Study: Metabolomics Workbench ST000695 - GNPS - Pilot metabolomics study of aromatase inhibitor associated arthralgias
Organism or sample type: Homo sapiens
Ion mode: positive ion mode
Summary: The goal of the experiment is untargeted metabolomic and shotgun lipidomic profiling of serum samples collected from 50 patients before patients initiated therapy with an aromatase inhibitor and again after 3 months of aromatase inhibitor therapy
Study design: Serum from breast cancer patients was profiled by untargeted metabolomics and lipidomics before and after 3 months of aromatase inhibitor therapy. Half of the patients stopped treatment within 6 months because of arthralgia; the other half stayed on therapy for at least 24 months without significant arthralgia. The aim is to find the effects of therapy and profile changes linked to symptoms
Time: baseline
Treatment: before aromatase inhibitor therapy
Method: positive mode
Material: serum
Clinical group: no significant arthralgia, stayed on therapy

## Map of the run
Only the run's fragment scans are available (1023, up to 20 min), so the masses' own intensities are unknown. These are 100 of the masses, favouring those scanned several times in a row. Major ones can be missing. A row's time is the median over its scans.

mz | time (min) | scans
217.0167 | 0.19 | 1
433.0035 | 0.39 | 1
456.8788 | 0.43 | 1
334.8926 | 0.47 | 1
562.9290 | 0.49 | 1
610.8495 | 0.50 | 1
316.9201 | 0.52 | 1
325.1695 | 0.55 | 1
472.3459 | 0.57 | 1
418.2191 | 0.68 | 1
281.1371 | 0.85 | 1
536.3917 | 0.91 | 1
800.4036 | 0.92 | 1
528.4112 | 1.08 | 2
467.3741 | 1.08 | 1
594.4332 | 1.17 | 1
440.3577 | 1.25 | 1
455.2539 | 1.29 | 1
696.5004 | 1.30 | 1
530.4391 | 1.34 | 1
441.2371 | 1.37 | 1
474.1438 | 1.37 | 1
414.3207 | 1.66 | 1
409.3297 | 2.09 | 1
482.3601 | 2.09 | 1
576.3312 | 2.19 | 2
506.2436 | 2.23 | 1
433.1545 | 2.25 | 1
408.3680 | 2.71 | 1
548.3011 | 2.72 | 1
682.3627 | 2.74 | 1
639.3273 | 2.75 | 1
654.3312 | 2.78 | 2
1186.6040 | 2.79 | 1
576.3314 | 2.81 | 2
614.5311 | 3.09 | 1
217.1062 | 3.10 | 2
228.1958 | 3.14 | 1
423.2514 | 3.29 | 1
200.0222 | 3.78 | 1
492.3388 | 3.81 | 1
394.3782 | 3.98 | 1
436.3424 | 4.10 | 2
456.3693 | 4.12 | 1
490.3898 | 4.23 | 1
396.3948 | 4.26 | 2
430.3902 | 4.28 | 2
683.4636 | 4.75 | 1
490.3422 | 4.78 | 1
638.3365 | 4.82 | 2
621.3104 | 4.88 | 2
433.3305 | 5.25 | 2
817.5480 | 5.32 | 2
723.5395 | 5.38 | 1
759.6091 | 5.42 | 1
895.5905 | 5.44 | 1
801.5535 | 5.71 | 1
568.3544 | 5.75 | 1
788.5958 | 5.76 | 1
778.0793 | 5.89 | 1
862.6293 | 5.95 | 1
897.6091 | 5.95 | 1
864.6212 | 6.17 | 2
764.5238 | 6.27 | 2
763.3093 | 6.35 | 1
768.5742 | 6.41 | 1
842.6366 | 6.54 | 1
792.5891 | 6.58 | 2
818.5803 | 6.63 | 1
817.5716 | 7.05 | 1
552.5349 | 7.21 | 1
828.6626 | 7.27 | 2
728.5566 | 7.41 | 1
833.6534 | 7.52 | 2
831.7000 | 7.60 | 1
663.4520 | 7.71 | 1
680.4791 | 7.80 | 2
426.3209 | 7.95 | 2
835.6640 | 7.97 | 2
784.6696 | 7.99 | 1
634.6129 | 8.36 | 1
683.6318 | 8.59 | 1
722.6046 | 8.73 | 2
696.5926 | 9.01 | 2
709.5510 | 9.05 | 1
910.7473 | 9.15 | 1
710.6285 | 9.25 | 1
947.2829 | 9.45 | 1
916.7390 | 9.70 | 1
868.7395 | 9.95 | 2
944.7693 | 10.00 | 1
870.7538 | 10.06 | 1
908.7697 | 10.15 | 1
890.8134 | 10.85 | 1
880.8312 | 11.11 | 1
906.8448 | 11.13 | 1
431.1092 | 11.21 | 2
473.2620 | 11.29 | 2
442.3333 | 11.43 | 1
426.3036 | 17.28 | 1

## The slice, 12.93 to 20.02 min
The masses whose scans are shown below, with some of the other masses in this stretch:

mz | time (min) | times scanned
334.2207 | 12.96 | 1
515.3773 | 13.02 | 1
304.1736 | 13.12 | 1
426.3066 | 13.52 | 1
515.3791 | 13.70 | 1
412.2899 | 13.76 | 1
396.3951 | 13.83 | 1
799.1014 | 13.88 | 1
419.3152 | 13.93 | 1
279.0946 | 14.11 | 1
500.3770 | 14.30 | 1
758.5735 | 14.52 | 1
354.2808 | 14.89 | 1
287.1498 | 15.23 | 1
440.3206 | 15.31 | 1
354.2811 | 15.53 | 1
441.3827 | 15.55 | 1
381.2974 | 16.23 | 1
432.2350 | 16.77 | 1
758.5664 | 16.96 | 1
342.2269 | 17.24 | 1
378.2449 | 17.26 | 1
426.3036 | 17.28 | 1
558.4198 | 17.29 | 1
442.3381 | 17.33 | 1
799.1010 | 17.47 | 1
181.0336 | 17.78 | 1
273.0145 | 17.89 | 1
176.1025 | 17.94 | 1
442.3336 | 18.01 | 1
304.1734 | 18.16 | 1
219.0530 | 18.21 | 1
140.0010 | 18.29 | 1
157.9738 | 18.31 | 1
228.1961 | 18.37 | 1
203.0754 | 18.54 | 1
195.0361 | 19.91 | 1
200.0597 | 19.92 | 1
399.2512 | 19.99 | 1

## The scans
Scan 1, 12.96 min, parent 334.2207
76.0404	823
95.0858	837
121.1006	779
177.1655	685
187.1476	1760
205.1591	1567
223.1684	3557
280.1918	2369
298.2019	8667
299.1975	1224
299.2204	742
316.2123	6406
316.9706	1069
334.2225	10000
Best ion formula, uncertain: C16H32NO6+. This spectrum alone may not be enough to confirm it. (p = 0.61)

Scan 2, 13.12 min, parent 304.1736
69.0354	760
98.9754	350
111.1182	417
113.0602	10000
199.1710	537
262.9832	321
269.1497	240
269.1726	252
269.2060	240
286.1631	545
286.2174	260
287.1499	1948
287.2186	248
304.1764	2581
Formula candidates: C14H26NO6+, score 0.81. Under C14H26NO6+: assigned ions: 287.1499 C14H23O6+, 199.1710 C12H23O2+, 113.0602 C6H9O2+, 111.1182 C8H15+.

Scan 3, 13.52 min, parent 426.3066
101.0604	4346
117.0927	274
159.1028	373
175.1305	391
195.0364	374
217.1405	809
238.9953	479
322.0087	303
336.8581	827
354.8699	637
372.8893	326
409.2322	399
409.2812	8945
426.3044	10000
Fragment formulas: 409.2812 C20H41O8+, 159.1028 C8H15O3+, 101.0604 C5H9O2+. Best ion formula, uncertain: C20H44NO8+. (p = 0.57).
Candidates for C20H40O8 [M+NH4]+, with the chance of each:
  CC(=O)OCC(C)OCC(C)OCC(C)OCC(C)OCC(C)OCC(C)O (in silico), p=0.11
  something else, p=0.89

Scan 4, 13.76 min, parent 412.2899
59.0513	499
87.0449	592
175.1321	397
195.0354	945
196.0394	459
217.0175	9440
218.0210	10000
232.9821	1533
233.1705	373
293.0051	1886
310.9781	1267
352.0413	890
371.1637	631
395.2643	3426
Mass differences fit NH3 to 395.2643. Low-mass fragments fit 87.0449 C4H7O2+.

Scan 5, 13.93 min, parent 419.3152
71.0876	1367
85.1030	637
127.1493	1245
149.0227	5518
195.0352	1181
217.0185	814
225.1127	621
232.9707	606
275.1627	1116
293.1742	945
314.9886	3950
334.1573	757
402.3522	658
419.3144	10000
Assigned ions: 275.1627 C17H23O3+, 149.0227 C8H5O3+, 127.1493 C9H19+. [M+H]+ of C26H42O4; probably Diisononyl phthalate, CC(C)CCCCCCOC(=O)c1ccccc1C(=O)OCCCCCCC(C)C or a near isomer.

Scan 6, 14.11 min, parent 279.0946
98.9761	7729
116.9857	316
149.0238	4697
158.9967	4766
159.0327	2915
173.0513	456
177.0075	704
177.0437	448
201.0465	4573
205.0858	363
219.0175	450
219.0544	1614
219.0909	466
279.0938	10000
The ion is C18H16OP+. Much of the strong signal is not assigned to this ion.

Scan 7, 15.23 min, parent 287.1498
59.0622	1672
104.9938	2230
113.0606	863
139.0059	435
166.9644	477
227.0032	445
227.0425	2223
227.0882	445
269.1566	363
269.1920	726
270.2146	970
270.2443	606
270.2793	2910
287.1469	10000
Low-mass fragments fit 113.0606 C6H9O2+.

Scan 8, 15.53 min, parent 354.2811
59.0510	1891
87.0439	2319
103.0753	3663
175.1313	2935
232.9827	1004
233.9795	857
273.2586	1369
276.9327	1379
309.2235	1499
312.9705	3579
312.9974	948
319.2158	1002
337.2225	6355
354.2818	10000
Mass differences fit C2H7N to 309.2235. Low-mass fragments fit 87.0439 C4H7O2+.

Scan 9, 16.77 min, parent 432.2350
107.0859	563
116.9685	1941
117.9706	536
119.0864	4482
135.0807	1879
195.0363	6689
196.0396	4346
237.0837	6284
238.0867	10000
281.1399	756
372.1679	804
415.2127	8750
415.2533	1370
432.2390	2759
Low-mass fragments fit 119.0864 C9H11+, 107.0859 C8H11+.

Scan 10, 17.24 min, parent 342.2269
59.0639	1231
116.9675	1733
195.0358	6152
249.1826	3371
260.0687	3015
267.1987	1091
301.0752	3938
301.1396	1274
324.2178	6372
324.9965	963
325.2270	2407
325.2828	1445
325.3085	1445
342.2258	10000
Mass differences fit H2O to 324.2178.

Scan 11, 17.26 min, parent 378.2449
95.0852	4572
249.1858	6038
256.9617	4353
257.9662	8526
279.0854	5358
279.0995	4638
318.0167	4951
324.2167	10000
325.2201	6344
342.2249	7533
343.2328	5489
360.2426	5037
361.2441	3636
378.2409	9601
Mass differences fit 2 H2O to 342.2249. Low-mass fragments fit 95.0852 C7H11+.

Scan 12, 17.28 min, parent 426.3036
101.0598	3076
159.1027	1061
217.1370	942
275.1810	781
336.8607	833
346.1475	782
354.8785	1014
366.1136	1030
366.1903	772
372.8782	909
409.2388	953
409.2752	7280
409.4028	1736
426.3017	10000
Assigned ions: 409.2752 C24H41O3S+, 101.0598 C5H9O2+. Best ion formula, uncertain: C24H44NO3S+. (p = 0.56)

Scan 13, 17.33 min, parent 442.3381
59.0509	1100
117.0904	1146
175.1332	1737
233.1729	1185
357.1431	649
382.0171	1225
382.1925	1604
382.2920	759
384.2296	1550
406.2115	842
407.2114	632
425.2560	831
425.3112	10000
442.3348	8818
Mass differences fit NH3 to 425.3112.

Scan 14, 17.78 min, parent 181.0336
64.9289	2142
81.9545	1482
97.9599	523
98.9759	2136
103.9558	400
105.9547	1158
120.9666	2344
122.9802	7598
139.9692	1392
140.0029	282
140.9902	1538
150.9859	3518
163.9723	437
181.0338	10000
Reads as inorganic or metal-containing ion. (p = 0.80)

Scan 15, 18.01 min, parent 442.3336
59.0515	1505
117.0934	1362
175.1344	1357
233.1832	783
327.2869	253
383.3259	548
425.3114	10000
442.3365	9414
Formula candidates: C25H48NO3S+, score 0.14.

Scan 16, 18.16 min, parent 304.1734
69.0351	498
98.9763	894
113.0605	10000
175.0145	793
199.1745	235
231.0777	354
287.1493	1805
Assigned product ions: 287.1493 C14H23O6+, 113.0605 C6H9O2+. [M+NH4]+ of C14H22O6; a weak lead is C=C(C)C(=O)OCCOCCOCCOC(=O)C(=C)C or something close to it. (p = 0.52). Likely class: Carboxylic acids and derivatives.
Candidates for C14H22O6 [M+NH4]+, with the chance of each:
  C=C(C)C(=O)OCCOCCOCCOC(=O)C(=C)C, p=0.47
  something else, p=0.53

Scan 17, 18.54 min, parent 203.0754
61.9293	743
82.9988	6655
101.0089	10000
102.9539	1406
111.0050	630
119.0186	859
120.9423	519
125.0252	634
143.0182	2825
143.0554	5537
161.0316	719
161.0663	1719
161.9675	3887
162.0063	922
Mass differences fit C2H2O to 161.0663, C2H4O2 to 143.0554.

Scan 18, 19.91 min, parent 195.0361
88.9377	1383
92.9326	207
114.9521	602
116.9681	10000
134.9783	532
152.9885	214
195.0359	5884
Reads as inorganic or metal-containing ion. (p = 0.80)

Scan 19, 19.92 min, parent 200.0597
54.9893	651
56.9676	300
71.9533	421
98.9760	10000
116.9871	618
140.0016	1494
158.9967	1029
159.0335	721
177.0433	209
Probably not a sample metabolite as such: calcium adduct ion, CaC7H14NO3+. (p = 0.58)

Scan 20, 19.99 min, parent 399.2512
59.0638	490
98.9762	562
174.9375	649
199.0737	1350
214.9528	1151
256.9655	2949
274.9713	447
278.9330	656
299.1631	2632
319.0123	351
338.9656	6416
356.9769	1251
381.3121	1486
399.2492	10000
Assigned ions: 299.1631 C12H28O6P+, 199.0737 C6H16O5P+. Best ion formula, uncertain: C18H40O7P+.

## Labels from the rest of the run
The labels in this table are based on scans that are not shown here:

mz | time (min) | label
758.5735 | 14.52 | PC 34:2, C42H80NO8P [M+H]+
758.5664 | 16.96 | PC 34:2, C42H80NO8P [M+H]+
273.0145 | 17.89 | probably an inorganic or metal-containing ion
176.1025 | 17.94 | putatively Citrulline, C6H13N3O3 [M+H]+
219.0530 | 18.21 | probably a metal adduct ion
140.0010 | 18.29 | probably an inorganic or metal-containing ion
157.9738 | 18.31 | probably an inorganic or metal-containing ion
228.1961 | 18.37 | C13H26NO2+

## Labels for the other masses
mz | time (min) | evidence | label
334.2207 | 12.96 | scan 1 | tentatively C16H32NO6+
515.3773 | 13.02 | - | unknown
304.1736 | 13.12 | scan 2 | unknown
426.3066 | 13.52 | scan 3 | tentatively C20H44NO8+
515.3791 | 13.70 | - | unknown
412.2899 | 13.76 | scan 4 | unknown
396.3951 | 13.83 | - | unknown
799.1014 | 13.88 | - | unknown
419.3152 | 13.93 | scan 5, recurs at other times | likely Diisononyl phthalate or an isomer, C26H42O4 [M+H]+, usually a lab contaminant (perhaps background, or a peak's tail)
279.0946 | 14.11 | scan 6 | probably C18H16OP+ (the spectrum may be mixed)
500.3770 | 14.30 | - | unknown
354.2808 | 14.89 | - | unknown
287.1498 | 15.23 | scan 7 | unknown
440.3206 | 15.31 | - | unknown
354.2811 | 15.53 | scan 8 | unknown
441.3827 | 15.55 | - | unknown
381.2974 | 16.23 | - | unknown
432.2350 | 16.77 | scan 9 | unknown
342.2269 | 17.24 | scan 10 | unknown
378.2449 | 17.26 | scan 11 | unknown
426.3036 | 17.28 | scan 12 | tentatively C24H44NO3S+
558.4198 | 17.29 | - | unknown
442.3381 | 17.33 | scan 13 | unknown
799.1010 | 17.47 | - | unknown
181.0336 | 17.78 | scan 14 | probably an inorganic or metal-containing ion
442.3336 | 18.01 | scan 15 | unknown
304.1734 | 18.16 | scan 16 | tentatively C=C(C)C(=O)OCCOCCOCCOC(=O)C(=C)C or an isomer, C14H22O6 [M+NH4]+, usually a lab contaminant
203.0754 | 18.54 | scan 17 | unknown
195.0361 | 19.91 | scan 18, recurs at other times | probably an inorganic or metal-containing ion (perhaps background, or a peak's tail)
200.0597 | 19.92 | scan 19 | probably a calcium adduct ion
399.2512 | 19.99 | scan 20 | tentatively C18H40O7P+